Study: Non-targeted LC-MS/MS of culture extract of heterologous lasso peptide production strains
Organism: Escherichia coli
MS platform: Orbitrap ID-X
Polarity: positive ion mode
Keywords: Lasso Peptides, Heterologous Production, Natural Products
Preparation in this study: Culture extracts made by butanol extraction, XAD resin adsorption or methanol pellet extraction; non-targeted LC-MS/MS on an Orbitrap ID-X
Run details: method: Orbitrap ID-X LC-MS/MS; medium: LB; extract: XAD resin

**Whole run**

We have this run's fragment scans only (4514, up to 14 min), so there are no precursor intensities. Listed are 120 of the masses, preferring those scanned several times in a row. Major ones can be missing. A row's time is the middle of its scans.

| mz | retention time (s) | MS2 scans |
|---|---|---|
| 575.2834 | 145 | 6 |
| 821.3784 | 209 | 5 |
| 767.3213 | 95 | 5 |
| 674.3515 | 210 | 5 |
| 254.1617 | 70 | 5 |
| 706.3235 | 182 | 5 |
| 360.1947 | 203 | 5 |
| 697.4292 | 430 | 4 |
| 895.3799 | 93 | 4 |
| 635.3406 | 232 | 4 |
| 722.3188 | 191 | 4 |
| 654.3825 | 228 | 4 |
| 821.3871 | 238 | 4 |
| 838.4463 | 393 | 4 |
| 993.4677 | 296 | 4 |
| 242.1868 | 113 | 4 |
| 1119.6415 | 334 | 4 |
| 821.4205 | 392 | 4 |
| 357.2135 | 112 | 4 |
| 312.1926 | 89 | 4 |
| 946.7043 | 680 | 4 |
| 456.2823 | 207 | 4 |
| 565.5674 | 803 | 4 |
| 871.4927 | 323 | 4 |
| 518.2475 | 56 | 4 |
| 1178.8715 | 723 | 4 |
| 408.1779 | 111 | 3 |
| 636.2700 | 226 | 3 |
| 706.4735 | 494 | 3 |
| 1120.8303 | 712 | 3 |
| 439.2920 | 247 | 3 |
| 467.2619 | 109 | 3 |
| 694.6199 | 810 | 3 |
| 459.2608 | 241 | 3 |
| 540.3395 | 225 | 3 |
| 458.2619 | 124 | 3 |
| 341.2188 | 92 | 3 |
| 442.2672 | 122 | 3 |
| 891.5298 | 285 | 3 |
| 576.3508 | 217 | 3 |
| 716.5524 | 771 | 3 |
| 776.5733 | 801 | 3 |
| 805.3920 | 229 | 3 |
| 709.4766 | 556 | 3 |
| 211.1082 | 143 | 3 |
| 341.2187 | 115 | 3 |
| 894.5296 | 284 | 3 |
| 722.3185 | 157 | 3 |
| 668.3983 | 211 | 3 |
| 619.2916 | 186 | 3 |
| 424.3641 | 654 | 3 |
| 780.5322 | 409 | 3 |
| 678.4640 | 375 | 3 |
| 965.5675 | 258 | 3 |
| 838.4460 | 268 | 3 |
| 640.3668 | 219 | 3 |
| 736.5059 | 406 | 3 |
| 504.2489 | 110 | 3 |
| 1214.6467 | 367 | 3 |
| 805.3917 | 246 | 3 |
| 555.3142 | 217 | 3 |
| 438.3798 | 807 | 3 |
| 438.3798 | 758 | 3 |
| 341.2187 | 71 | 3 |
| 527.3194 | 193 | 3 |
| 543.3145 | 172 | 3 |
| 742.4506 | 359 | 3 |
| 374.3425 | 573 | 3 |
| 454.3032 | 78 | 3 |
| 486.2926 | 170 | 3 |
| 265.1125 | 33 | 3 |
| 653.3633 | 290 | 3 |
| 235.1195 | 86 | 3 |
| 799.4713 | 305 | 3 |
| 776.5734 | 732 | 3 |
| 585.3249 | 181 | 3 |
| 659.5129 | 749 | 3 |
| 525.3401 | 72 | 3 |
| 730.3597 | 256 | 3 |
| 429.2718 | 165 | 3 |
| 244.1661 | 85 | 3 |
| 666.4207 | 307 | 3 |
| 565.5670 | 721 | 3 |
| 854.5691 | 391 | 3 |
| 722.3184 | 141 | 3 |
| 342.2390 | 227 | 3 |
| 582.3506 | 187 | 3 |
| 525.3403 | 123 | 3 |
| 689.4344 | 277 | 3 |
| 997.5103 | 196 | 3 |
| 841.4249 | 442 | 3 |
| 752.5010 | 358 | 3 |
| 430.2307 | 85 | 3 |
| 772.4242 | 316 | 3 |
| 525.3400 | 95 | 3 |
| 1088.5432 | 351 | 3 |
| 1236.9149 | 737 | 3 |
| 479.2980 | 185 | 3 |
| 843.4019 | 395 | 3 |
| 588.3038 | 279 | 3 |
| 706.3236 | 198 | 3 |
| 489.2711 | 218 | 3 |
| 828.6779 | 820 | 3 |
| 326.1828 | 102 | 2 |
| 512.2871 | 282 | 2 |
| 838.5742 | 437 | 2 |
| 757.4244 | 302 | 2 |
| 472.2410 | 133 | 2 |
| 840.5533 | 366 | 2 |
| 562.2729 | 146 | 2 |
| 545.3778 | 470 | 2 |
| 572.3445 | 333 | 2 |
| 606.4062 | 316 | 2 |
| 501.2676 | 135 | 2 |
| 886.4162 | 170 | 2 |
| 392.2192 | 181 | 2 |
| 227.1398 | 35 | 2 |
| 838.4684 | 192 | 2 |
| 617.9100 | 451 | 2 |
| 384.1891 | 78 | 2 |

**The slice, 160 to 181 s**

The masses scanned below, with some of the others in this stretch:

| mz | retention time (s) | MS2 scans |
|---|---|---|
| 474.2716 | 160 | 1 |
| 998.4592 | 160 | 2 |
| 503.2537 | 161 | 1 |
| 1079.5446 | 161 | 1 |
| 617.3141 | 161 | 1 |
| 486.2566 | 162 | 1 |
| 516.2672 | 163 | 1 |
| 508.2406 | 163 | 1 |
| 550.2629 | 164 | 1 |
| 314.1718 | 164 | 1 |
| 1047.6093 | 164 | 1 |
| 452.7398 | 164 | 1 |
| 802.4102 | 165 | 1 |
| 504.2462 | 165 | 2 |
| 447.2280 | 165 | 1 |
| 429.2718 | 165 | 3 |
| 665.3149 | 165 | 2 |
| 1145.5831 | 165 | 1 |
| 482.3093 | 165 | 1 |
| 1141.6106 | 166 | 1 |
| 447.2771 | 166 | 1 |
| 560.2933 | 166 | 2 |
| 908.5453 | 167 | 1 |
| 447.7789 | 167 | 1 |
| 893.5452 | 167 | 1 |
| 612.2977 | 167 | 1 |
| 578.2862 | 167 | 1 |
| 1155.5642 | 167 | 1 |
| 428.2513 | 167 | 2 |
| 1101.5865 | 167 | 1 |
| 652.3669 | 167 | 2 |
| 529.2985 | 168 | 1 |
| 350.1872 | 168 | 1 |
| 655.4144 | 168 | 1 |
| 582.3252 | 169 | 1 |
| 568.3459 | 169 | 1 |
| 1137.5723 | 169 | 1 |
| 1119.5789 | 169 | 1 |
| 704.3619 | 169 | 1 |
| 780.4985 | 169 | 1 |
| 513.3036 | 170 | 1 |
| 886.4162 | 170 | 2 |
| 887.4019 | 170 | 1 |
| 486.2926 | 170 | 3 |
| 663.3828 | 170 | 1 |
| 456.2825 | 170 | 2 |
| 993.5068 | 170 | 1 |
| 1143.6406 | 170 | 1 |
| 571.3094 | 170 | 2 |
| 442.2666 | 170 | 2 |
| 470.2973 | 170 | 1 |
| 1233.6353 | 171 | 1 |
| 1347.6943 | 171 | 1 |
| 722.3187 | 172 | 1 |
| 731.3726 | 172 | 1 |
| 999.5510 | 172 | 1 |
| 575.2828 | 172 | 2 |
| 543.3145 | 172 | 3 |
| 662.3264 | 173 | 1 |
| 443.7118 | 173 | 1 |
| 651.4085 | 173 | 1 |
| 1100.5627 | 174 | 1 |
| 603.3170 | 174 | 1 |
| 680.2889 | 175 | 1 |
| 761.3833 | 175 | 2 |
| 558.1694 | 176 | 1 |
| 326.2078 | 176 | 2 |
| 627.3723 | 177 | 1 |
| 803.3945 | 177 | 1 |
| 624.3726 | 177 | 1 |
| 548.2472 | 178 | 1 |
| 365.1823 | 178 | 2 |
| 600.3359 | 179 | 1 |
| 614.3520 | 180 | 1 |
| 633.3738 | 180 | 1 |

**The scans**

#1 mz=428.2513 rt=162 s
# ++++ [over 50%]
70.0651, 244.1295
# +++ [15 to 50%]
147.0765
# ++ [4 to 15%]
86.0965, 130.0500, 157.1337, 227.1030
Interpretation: Ion C19H34N5O6+, likely [M+H]+ of C19H33N5O6; structure open. Estimated probability 1.00.
Possible structures for C19H33N5O6 [M+H]+ (probability):
CCC(C)C(NC(=O)C(C)N)C(=O)N1CCCC1C(=O)NC(CCC(N)=O)C(=O)O (in silico) 0.10
CC(C)CC(NC(=O)C(C)N)C(=O)N1CCCC1C(=O)NC(CCC(N)=O)C(=O)O (in silico) 0.07
something else 0.83
Assigned peaks:
70.0651: C4H8N+
86.0965: C5H12N+
130.0500: C5H8NO3+
147.0765: C5H11N2O3+
157.1337: C8H17N2O+
227.1030: C10H15N2O4+
244.1295: C10H18N3O4+

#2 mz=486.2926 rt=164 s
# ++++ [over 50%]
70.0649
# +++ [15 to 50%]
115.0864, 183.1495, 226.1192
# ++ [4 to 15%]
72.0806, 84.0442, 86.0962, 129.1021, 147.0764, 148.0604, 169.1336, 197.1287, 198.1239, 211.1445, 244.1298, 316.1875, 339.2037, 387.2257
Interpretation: Ion C22H40N5O7+, likely [M+H]+ of C22H39N5O7; structure open. Estimated probability 0.92. Class: Polypeptides.
Possible structures for C22H39N5O7 [M+H]+ (probability):
CC(C)CC(NC(=O)C1CCCN1C(=O)C(N)C(C)C)C(=O)NCC(=O)NC(C(=O)O)C(C)O (in silico) 0.12
something else 0.88
Assigned peaks:
70.0649: C4H8N+
72.0806: C4H10N+
84.0442: C4H6NO+
86.0962: C5H12N+
115.0864: C5H11N2O+
129.1021: C6H13N2O+
147.0764: C5H11N2O3+
148.0604: C5H10NO4+
169.1336: C9H17N2O+
183.1495: C10H19N2O+
197.1287: C10H17N2O2+
198.1239: C9H16N3O2+
211.1445: C11H19N2O2+
226.1192: C10H16N3O3+
244.1298: C10H18N3O4+
316.1875: C14H26N3O5+
339.2037: C16H27N4O4+

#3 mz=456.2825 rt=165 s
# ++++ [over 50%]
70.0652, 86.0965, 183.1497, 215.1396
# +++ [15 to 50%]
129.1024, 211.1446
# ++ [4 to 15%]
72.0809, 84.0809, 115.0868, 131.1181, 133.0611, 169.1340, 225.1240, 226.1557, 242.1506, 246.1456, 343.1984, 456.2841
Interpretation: Ion C21H38N5O6+, likely [M+H]+ of C21H37N5O6; structure open. Estimated probability 0.95.
Possible structures for C21H37N5O6 [M+H]+ (probability):
CCC(C)C(N)C(=O)NC(CCC(N)=O)C(=O)N1CCCC1C(=O)NC(C(=O)O)C(C)C (in silico) 0.18
something else 0.82
Assigned peaks:
70.0652: C4H8N+
72.0809: C4H10N+
84.0809: C5H10N+
86.0965: C5H12N+
115.0868: C5H11N2O+
129.1024: C6H13N2O+
131.1181: C6H15N2O+
133.0611: C4H9N2O3+
169.1340: C9H17N2O+
183.1497: C10H19N2O+
211.1446: C11H19N2O2+
215.1396: C10H19N2O3+
225.1240: C11H17N2O3+
226.1557: C11H20N3O2+
242.1506: C11H20N3O3+
246.1456: C10H20N3O4+
343.1984: C15H27N4O5+
456.2841: C21H38N5O6+ (precursor)

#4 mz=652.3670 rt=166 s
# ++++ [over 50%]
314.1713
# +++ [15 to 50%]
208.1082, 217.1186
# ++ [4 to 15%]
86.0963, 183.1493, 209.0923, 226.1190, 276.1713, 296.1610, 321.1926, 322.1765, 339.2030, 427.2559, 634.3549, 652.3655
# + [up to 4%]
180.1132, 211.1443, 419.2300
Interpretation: Ion C30H50N7O9+, likely [M+H]+ of C30H49N7O9; structure open. Estimated probability 0.98.
Possible structures for C30H49N7O9 [M+H]+ (probability):
CC(C)CC(NC(=O)C1CCCN1C(=O)C(N)CCC(N)=O)C(=O)N1CCCC1C(=O)N1CCCC1C(=O)NC(C(=O)O)C(C)O (in silico) 0.16
something else 0.84
Assigned peaks:
86.0963: C5H12N+
183.1493: C10H19N2O+
208.1082: C10H14N3O2+
209.0923: C10H13N2O3+
217.1186: C9H17N2O4+
226.1190: C10H16N3O3+
276.1713: C15H22N3O2+
321.1926: C16H25N4O3+
427.2559: C20H35N4O6+
634.3549: C30H48N7O8+ loss of H2O
652.3655: C30H50N7O9+ (precursor)

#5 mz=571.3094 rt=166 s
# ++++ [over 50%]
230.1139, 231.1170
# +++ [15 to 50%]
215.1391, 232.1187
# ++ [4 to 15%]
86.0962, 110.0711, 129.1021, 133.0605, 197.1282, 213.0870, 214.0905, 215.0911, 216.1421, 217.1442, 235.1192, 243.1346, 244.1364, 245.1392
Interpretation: Ion C25H43N6O9+, likely [M+H]+ of C25H42N6O9; structure open. Estimated probability 0.94.
Possible structures for C25H42N6O9 [M+H]+ (probability):
CCC(C)C(NC(=O)C(N)CCC(=O)O)C(=O)NC(C(=O)N1CCCC1C(=O)NC(CC(N)=O)C(=O)O)C(C)C 0.49
something else 0.51
Assigned peaks:
86.0962: C5H12N+
110.0711: C5H8N3+
129.1021: C6H13N2O+
133.0605: C4H9N2O3+
197.1282: C10H17N2O2+
213.0870: C9H13N2O4+
215.0911: C10H15O5+
215.1391: C10H19N2O3+
230.1139: C9H16N3O4+
231.1170: C18H15+
235.1192: C11H15N4O2+

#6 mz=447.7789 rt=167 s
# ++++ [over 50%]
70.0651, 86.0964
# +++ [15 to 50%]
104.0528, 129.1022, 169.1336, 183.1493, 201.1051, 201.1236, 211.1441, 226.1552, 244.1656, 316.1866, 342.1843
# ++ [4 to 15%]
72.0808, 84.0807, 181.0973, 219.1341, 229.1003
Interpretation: Fragments with one fitting formula: 169.1336 C9H17N2O+, 129.1022 C6H13N2O+, 86.0964 C5H12N+, 84.0807 C5H10N+, 72.0808 C4H10N+, 70.0651 C4H8N+.

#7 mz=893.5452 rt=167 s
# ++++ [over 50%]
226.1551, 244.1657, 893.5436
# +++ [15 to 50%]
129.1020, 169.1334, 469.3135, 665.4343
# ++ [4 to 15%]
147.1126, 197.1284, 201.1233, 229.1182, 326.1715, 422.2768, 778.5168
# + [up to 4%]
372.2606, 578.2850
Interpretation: Ion formula probably C42H73N10O11+. Estimated probability 0.57.
Assigned peaks:
129.1020: C6H13N2O+
147.1126: C6H15N2O2+
169.1334: C9H17N2O+
197.1284: C10H17N2O2+
201.1233: C9H17N2O3+
226.1551: C11H20N3O2+
229.1182: C10H17N2O4+
244.1657: C11H22N3O3+
893.5436: C42H73N10O11+ (precursor)

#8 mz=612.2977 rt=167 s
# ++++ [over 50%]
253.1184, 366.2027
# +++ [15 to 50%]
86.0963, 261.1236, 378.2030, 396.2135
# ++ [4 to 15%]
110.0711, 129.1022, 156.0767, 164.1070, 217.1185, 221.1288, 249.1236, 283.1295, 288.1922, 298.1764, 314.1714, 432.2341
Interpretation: Neutral losses: C6H12O6 to 432.2341. Fragments with one fitting formula: 164.1070 C10H14NO+, 156.0767 C6H10N3O2+, 129.1022 C6H13N2O+, 110.0711 C5H8N3+, 86.0963 C5H12N+.

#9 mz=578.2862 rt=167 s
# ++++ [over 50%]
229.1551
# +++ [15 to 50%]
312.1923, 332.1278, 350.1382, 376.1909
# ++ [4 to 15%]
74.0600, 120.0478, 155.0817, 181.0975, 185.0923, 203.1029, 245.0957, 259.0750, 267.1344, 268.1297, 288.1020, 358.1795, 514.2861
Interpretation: Ion formula probably C24H44N5O9S+. Estimated probability 0.59.
Assigned peaks:
74.0600: C3H8NO+
120.0478: C4H10NOS+
155.0817: C7H11N2O2+
181.0975: C9H13N2O2+
185.0923: C8H13N2O3+
203.1029: C8H15N2O4+
229.1551: C11H21N2O3+
267.1344: C13H19N2O4+
268.1297: C12H18N3O4+
312.1923: C15H26N3O4+
332.1278: C13H22N3O5S+
350.1382: C13H24N3O6S+
358.1795: C16H28N3O4S+
376.1909: C16H30N3O5S+
514.2861: C23H40N5O8+ loss of CH4OS

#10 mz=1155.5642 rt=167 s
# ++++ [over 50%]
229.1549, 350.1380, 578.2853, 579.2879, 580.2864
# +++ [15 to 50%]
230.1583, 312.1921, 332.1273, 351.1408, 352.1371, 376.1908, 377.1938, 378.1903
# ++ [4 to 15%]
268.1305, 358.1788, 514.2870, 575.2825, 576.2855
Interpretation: Ion C48H87N10O18S2+, likely [2M+H]+ of C24H43N5O9S; structure open. Another ion of the same compound would help confirm this. Estimated probability 0.80.
Assigned peaks:
229.1549: C11H21N2O3+

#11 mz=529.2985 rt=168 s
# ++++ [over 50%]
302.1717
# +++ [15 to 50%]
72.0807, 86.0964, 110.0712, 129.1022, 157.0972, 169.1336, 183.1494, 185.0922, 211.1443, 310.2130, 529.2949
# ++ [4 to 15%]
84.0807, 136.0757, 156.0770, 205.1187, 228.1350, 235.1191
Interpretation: Ion C23H41N6O8+, likely [M+H]+ of C23H40N6O8; structure open. Estimated probability 0.99.
Assigned peaks:
72.0807: C4H10N+
84.0807: C5H10N+
86.0964: C5H12N+
110.0712: C5H8N3+
129.1022: C6H13N2O+
136.0757: C8H10NO+
156.0770: C6H10N3O2+
157.0972: C7H13N2O2+
169.1336: C9H17N2O+
183.1494: C10H19N2O+
185.0922: C8H13N2O3+
205.1187: C8H17N2O4+
211.1443: C11H19N2O2+
228.1350: C10H18N3O3+
235.1191: C11H15N4O2+
302.1717: C13H24N3O5+
310.2130: C16H28N3O3+
529.2949: C23H41N6O8+ (precursor)

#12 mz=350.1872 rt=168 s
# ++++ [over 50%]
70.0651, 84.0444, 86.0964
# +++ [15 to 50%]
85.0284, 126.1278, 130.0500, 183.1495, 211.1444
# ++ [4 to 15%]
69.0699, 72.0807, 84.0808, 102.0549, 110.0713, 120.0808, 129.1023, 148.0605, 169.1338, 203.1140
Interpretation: Formula candidates: C21H24N3O2+, score 0.51. If right, neutral C21H23N3O2, [M+H]+. If C21H24N3O2+: assigned ions: 211.1444 C11H19N2O2+, 169.1338 C9H17N2O+, 129.1023 C6H13N2O+, 126.1278 C8H16N+, 120.0808 C8H10N+, 110.0713 C5H8N3+, 102.0549 C4H8NO2+, 86.0964 C5H12N+, 85.0284 C4H5O2+, 84.0808 C5H10N+, 84.0444 C4H6NO+, 72.0807 C4H10N+, 70.0651 C4H8N+, 69.0699 C5H9+.

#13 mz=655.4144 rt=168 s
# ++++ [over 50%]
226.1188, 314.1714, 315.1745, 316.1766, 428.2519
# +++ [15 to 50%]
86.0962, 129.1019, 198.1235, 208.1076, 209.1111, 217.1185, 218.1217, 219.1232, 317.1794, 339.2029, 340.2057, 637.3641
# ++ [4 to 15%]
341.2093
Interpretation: Fragments with one fitting formula: 86.0962 C5H12N+.

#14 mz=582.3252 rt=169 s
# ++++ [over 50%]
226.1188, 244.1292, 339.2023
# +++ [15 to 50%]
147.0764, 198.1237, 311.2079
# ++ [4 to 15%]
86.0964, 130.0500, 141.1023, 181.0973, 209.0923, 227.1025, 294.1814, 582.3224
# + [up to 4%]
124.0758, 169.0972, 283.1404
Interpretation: Ion formula probably C26H44N7O8+. Estimated probability 0.52.
Assigned peaks:
86.0964: C5H12N+
130.0500: C5H8NO3+
141.1023: C7H13N2O+
147.0764: C5H11N2O3+
181.0973: C9H13N2O2+
198.1237: C9H16N3O2+
209.0923: C10H13N2O3+
226.1188: C10H16N3O3+
227.1025: C10H15N2O4+
244.1292: C10H18N3O4+
294.1814: C15H24N3O3+
582.3224: C26H44N7O8+ (precursor)

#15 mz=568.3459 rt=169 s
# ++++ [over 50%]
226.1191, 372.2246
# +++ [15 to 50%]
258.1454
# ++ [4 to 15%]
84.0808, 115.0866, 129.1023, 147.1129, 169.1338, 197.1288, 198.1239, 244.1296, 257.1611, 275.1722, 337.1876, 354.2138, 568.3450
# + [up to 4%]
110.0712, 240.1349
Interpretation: [M+H]+ of C26H45N7O7; probably CC(C)C(NC(=O)C1CCCN1)C(=O)N1CCCC1C(=O)NC(CCC(N)=O)C(=O)NC(CCCCN)C(=O)O or a near isomer. Estimated probability 0.74.
Assigned peaks:
84.0808: C5H10N+
115.0866: C5H11N2O+
129.1023: C6H13N2O+
147.1129: C6H15N2O2+
169.1338: C9H17N2O+
197.1288: C10H17N2O2+
198.1239: C9H16N3O2+
226.1191: C10H16N3O3+
257.1611: C11H21N4O3+
275.1722: C11H23N4O4+
337.1876: C16H25N4O4+
354.2138: C16H28N5O4+
372.2246: C16H30N5O5+
568.3450: C26H46N7O7+ (precursor)

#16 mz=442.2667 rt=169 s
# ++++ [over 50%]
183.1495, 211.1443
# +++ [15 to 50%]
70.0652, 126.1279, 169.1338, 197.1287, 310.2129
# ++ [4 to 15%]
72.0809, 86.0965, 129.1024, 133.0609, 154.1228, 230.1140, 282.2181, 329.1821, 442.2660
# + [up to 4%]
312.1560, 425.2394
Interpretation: Ion C20H36N5O6+, likely [M+H]+ of C20H35N5O6; structure open. Estimated probability 1.00.
Assigned peaks:
70.0652: C4H8N+
72.0809: C4H10N+
86.0965: C5H12N+
126.1279: C8H16N+
129.1024: C6H13N2O+
133.0609: C4H9N2O3+
154.1228: C9H16NO+
169.1338: C9H17N2O+
183.1495: C10H19N2O+
197.1287: C10H17N2O2+
211.1443: C11H19N2O2+
230.1140: C9H16N3O4+
282.2181: C15H28N3O2+
310.2129: C16H28N3O3+
329.1821: C14H25N4O5+
442.2660: C20H36N5O6+ (precursor)

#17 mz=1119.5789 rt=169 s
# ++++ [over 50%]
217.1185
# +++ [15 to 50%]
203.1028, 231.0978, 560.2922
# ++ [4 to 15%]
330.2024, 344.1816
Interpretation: Ion C48H83N10O20+, likely [2M+H]+ of C24H41N5O10; structure open. Another ion of the same compound would help confirm this. Estimated probability 0.91.
Assigned peaks:
203.1028: C8H15N2O4+
217.1185: C9H17N2O4+
231.0978: C9H15N2O5+
330.2024: C15H28N3O5+
344.1816: C15H26N3O6+

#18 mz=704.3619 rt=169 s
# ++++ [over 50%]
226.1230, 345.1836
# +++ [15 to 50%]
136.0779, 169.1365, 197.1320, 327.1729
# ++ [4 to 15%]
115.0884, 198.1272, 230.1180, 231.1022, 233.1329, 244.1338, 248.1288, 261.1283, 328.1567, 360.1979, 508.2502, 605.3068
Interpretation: Formula candidates: C32H54N3O14+, score 0.18.

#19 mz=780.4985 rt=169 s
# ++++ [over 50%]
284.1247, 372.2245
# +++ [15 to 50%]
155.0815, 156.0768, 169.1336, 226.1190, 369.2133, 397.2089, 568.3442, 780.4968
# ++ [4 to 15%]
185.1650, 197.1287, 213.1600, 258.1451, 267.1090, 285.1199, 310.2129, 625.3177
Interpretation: Ion C37H66N9O9+, likely [M+H]+ of C37H65N9O9; structure open. Estimated probability 0.97.
Assigned peaks:
155.0815: C7H11N2O2+
156.0768: C6H10N3O2+
169.1336: C9H17N2O+
185.1650: C10H21N2O+
197.1287: C10H17N2O2+
213.1600: C11H21N2O2+
226.1190: C10H16N3O3+
258.1451: C11H20N3O4+
267.1090: C11H15N4O4+
310.2129: C16H28N3O3+
780.4968: C37H66N9O9+ (precursor)

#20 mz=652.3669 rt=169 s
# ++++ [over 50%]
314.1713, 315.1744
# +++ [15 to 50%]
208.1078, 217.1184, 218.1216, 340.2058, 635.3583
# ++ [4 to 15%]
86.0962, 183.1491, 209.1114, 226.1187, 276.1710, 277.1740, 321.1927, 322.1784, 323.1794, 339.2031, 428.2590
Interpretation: Ion C30H50N7O9+, likely [M+H]+ of C30H49N7O9; structure open. Estimated probability 0.87.
Possible structures for C30H49N7O9 [M+H]+ (probability):
CC(C)CC(NC(=O)C1CCCN1C(=O)C(N)CCC(N)=O)C(=O)N1CCCC1C(=O)N1CCCC1C(=O)NC(C(=O)O)C(C)O (in silico) 0.13
something else 0.87
Assigned peaks:
86.0962: C5H12N+
183.1491: C10H19N2O+
208.1078: C10H14N3O2+
217.1184: C9H17N2O4+
226.1187: C10H16N3O3+
276.1710: C15H22N3O2+
315.1744: C23H23O+
321.1927: C16H25N4O3+
322.1784: C17H20N7+
323.1794: C25H23+
340.2058: C25H26N+

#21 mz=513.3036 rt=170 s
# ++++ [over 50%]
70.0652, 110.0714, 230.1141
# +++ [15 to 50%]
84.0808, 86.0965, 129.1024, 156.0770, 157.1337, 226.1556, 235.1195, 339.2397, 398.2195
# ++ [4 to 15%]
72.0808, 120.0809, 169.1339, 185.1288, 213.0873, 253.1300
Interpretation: Ion formula probably C23H41N6O7+. Estimated probability 0.56.
Assigned peaks:
70.0652: C4H8N+
72.0808: C4H10N+
84.0808: C5H10N+
86.0965: C5H12N+
110.0714: C5H8N3+
120.0809: C8H10N+
129.1024: C6H13N2O+
156.0770: C6H10N3O2+
157.1337: C8H17N2O+
169.1339: C9H17N2O+
185.1288: C9H17N2O2+
213.0873: C9H13N2O4+
226.1556: C11H20N3O2+
230.1141: C9H16N3O4+
235.1195: C11H15N4O2+
253.1300: C11H17N4O3+
339.2397: C17H31N4O3+

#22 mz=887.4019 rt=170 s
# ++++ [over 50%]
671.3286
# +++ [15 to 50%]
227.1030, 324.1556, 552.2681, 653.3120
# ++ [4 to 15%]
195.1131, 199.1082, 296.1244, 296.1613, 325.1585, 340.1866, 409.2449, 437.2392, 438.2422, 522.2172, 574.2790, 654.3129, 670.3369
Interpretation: Ion C37H59N8O17+, likely [M+H]+ of C37H58N8O17; structure open. Estimated probability 0.70.
Assigned peaks:
195.1131: C10H15N2O2+
199.1082: C9H15N2O3+
227.1030: C10H15N2O4+
340.1866: C16H26N3O5+
552.2681: C25H38N5O9+

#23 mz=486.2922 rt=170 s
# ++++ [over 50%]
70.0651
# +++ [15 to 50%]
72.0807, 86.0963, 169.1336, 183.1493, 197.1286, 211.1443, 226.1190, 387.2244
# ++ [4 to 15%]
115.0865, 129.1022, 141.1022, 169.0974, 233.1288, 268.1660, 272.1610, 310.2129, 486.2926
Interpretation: Ion C22H40N5O7+, likely [M+H]+ of C22H39N5O7; structure open. Estimated probability 0.96.
Possible structures for C22H39N5O7 [M+H]+ (probability):
CC(C)CC(NC(=O)C1CCCN1C(=O)C(N)C(C)C)C(=O)NCC(=O)NC(C(=O)O)C(C)O (in silico) 0.12
something else 0.88
Assigned peaks:
70.0651: C4H8N+
72.0807: C4H10N+
86.0963: C5H12N+
115.0865: C5H11N2O+
129.1022: C6H13N2O+
141.1022: C7H13N2O+
169.0974: C8H13N2O2+
169.1336: C9H17N2O+
183.1493: C10H19N2O+
197.1286: C10H17N2O2+
211.1443: C11H19N2O2+
226.1190: C10H16N3O3+
233.1288: C13H17N2O2+
268.1660: C13H22N3O3+
272.1610: C12H22N3O4+
310.2129: C16H28N3O3+
387.2244: C17H31N4O6+ loss of C5H9NO
486.2926: C22H40N5O7+ (precursor)

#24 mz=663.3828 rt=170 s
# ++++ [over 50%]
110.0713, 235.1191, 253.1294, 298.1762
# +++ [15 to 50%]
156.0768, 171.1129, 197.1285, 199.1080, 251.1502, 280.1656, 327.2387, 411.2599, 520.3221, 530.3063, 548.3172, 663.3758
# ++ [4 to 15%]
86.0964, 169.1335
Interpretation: Ion C31H51N8O8+, likely [M+H]+ of C31H50N8O8; structure open. Estimated probability 0.99. Class: Polypeptides.
Assigned peaks:
86.0964: C5H12N+
110.0713: C5H8N3+
156.0768: C6H10N3O2+
169.1335: C9H17N2O+
171.1129: C8H15N2O2+
197.1285: C10H17N2O2+
199.1080: C9H15N2O3+
235.1191: C11H15N4O2+
280.1656: C14H22N3O3+
298.1762: C14H24N3O4+
327.2387: C16H31N4O3+
411.2599: C20H35N4O5+
520.3221: C22H44N6O8+•
530.3063: C23H42N6O8+•
548.3172: C26H42N7O6+
663.3758: C31H51N8O8+ (precursor)

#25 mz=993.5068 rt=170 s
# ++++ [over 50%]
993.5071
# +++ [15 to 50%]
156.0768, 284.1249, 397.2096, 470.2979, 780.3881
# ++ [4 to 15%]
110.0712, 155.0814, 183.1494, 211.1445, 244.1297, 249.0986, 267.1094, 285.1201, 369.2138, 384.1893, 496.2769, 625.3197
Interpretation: Fragments with one fitting formula: 156.0768 C6H10N3O2+, 110.0712 C5H8N3+.

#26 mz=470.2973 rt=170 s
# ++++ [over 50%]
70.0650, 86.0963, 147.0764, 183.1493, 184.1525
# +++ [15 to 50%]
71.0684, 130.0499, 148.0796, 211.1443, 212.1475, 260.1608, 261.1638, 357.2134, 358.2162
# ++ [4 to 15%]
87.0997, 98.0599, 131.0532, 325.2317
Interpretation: Ion C22H40N5O6+, likely [M+H]+ of C22H39N5O6; structure open. Estimated probability 0.98.
Assigned peaks:
70.0650: C4H8N+
86.0963: C5H12N+
98.0599: C5H8NO+
130.0499: C5H8NO3+
147.0764: C5H11N2O3+
183.1493: C10H19N2O+
211.1443: C11H19N2O2+
260.1608: C11H22N3O4+
357.2134: C16H29N4O5+

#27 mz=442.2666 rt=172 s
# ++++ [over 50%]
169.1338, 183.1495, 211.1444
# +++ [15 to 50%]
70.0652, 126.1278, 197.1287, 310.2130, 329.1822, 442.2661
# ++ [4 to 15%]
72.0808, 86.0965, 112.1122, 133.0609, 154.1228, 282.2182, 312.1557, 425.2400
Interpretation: Ion C20H36N5O6+, likely [M+H]+ of C20H35N5O6; structure open. Estimated probability 1.00.
Assigned peaks:
70.0652: C4H8N+
72.0808: C4H10N+
86.0965: C5H12N+
112.1122: C7H14N+
126.1278: C8H16N+
133.0609: C4H9N2O3+
154.1228: C9H16NO+
169.1338: C9H17N2O+
183.1495: C10H19N2O+
197.1287: C10H17N2O2+
211.1444: C11H19N2O2+
282.2182: C15H28N3O2+
310.2130: C16H28N3O3+
312.1557: C14H22N3O5+
329.1822: C14H25N4O5+
425.2400: C20H33N4O6+ loss of NH3
442.2661: C20H36N5O6+ (precursor)

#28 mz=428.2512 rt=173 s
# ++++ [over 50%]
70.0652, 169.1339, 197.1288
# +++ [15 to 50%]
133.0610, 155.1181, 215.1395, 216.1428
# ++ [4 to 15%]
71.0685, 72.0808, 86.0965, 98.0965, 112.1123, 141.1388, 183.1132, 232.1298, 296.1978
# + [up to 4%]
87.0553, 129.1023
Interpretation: Ion C19H34N5O6+, likely [M+H]+ of C19H33N5O6; structure open. Estimated probability 0.78.
Assigned peaks:
70.0652: C4H8N+
72.0808: C4H10N+
86.0965: C5H12N+
98.0965: C6H12N+
112.1123: C7H14N+
133.0610: C4H9N2O3+
141.1388: C8H17N2+
155.1181: C8H15N2O+
169.1339: C9H17N2O+
183.1132: C9H15N2O2+
197.1288: C10H17N2O2+
215.1395: C10H19N2O3+
232.1298: C9H18N3O4+
296.1978: C15H26N3O3+

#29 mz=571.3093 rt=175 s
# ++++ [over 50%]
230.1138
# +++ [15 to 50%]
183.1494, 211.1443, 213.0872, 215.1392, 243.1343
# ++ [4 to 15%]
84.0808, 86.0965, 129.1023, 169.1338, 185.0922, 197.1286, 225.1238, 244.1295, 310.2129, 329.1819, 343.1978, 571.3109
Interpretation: [M+H]+ of C25H42N6O9; a weak lead is CCC(C)C(NC(=O)C(N)CCC(=O)O)C(=O)NC(C(=O)N1CCCC1C(=O)NC(CC(N)=O)C(=O)O)C(C)C or something close to it. Estimated probability 0.52.
Possible structures for C25H42N6O9 [M+H]+ (probability):
CCC(C)C(NC(=O)C(N)CCC(=O)O)C(=O)NC(C(=O)N1CCCC1C(=O)NC(CC(N)=O)C(=O)O)C(C)C 0.28
something else 0.72
Assigned peaks:
84.0808: C5H10N+
86.0965: C5H12N+
129.1023: C6H13N2O+
169.1338: C9H17N2O+
183.1494: C10H19N2O+
185.0922: C8H13N2O3+
197.1286: C10H17N2O2+
211.1443: C11H19N2O2+
213.0872: C9H13N2O4+
215.1392: C10H19N2O3+
225.1238: C11H17N2O3+
230.1138: C9H16N3O4+
243.1343: C11H19N2O4+
244.1295: C10H18N3O4+
310.2129: C16H28N3O3+
571.3109: C25H43N6O9+ (precursor)

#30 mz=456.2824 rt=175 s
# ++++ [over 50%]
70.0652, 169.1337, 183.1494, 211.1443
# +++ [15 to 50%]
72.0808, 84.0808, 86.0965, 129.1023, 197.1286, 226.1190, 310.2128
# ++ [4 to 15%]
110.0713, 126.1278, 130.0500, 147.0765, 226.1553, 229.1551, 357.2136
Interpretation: Ion C21H38N5O6+, likely [M+H]+ of C21H37N5O6; structure open. Estimated probability 0.95.
Assigned peaks:
70.0652: C4H8N+
72.0808: C4H10N+
84.0808: C5H10N+
86.0965: C5H12N+
110.0713: C5H8N3+
126.1278: C8H16N+
129.1023: C6H13N2O+
130.0500: C5H8NO3+
147.0765: C5H11N2O3+
169.1337: C9H17N2O+
183.1494: C10H19N2O+
197.1286: C10H17N2O2+
211.1443: C11H19N2O2+
226.1190: C10H16N3O3+
226.1553: C11H20N3O2+
229.1551: C11H21N2O3+
310.2128: C16H28N3O3+
357.2136: C16H29N4O5+ loss of C5H9NO

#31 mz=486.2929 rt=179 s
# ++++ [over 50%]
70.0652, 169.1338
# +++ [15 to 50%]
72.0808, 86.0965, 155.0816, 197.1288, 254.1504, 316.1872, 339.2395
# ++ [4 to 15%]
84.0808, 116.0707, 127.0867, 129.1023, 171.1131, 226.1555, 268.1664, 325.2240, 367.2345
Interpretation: Ion C22H40N5O7+, likely [M+H]+ of C22H39N5O7; structure open. Estimated probability 0.95.
Assigned peaks:
70.0652: C4H8N+
72.0808: C4H10N+
84.0808: C5H10N+
86.0965: C5H12N+
116.0707: C5H10NO2+
127.0867: C6H11N2O+
129.1023: C6H13N2O+
155.0816: C7H11N2O2+
169.1338: C9H17N2O+
171.1131: C8H15N2O2+
197.1288: C10H17N2O2+
226.1555: C11H20N3O2+
254.1504: C12H20N3O3+
268.1664: C13H22N3O3+
316.1872: C14H26N3O5+
325.2240: C16H29N4O3+
367.2345: C18H31N4O4+

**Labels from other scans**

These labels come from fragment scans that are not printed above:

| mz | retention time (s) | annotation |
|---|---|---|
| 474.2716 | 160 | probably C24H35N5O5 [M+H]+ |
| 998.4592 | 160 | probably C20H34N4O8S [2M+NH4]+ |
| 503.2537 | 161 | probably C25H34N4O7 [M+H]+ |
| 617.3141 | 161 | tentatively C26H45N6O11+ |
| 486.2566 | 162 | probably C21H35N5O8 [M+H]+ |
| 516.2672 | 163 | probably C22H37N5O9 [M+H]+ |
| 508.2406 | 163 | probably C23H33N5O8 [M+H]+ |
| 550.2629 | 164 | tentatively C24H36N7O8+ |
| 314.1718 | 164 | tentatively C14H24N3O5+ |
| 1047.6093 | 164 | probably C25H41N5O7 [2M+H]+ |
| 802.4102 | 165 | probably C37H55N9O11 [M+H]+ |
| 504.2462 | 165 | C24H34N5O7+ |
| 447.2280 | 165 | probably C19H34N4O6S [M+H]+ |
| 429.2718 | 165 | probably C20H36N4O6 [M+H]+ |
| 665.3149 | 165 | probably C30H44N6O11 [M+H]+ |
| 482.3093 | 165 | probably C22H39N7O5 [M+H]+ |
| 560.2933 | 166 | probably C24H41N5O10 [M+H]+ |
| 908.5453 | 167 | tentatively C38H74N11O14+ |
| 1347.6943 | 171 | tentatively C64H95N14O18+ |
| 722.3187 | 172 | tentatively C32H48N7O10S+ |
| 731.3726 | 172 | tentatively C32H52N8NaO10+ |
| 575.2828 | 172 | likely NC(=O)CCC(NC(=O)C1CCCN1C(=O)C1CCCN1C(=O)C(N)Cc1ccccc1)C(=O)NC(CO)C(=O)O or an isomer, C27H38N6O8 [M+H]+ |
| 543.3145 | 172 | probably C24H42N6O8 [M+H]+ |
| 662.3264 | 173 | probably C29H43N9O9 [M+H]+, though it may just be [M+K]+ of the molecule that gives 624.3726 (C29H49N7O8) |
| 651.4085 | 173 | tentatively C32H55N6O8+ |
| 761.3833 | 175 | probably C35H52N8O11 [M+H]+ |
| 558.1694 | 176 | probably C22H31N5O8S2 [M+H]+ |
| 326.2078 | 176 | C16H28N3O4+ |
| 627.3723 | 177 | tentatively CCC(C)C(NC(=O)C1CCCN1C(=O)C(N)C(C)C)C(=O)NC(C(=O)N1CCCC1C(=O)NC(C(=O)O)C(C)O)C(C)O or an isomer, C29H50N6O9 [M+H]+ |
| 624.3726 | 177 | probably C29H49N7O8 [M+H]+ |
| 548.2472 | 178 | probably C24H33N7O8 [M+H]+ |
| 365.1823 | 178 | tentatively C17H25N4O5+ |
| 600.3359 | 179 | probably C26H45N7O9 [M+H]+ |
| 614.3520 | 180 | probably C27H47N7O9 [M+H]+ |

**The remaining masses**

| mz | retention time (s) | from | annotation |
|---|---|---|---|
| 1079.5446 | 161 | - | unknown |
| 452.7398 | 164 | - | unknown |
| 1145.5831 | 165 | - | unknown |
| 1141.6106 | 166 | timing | probably [2M+H]+ of the molecule that gives 571.3094 (C25H42N6O9) |
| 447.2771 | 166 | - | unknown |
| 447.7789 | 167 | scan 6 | unknown |
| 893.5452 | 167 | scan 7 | tentatively C42H73N10O11+ |
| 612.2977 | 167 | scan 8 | unknown |
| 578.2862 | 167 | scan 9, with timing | probably [M+H]+ of the molecule that gives 1155.5642 (C24H43N5O9S) |
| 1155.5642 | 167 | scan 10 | probably C24H43N5O9S [2M+H]+ |
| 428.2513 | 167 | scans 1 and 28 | probably C19H33N5O6 [M+H]+ |
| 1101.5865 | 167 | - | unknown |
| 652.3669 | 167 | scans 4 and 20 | probably C30H49N7O9 [M+H]+ |
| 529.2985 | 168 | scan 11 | probably C23H40N6O8 [M+H]+ |
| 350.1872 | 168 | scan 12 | unknown |
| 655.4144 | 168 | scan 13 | unknown |
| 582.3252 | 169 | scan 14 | tentatively C26H44N7O8+ |
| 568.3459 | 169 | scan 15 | likely CC(C)C(NC(=O)C1CCCN1)C(=O)N1CCCC1C(=O)NC(CCC(N)=O)C(=O)NC(CCCCN)C(=O)O or an isomer, C26H45N7O7 [M+H]+ |
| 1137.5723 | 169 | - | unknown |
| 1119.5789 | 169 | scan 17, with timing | probably [2M+H]+ of the molecule that gives 560.2933 (C24H41N5O10) |
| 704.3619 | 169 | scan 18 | unknown |
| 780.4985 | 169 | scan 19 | probably C37H65N9O9 [M+H]+ |
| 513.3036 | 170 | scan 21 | tentatively C23H41N6O7+ |
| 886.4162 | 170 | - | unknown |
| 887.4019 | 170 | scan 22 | probably C37H58N8O17 [M+H]+ |
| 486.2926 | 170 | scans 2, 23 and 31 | probably C22H39N5O7 [M+H]+ |
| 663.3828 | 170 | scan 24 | probably C31H50N8O8 [M+H]+ |
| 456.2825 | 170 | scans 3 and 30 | probably C21H37N5O6 [M+H]+ |
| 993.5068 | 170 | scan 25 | unknown |
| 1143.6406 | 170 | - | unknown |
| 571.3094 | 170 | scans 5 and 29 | tentatively CCC(C)C(NC(=O)C(N)CCC(=O)O)C(=O)NC(C(=O)N1CCCC1C(=O)NC(CC(N)=O)C(=O)O)C(C)C or an isomer, C25H42N6O9 [M+H]+ |
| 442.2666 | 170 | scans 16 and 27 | probably C20H35N5O6 [M+H]+ |
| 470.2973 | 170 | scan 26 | probably C22H39N5O6 [M+H]+ |
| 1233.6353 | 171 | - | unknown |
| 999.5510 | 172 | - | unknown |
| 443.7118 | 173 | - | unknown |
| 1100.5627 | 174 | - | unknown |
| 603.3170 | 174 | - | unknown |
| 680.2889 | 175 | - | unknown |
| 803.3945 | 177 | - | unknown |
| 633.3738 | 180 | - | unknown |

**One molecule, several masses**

- At 166 s, 2 masses probably come from one molecule, C24H41N5O10: 560.2933 [M+H]+ and 1119.5789 [2M+H]+.
- At 167 s, 2 masses probably come from one molecule, C24H43N5O9S: 1155.5642 [2M+H]+ and 578.2862 [M+H]+.
- At 170 s, 2 masses probably come from one molecule, tentatively CCC(C)C(NC(=O)C(N)CCC(=O)O)C(=O)NC(C(=O)N1CCCC1C(=O)NC(CC(N)=O)C(=O)O)C(C)C or an isomer (C25H42N6O9): 571.3094 [M+H]+ and 1141.6106 [2M+H]+.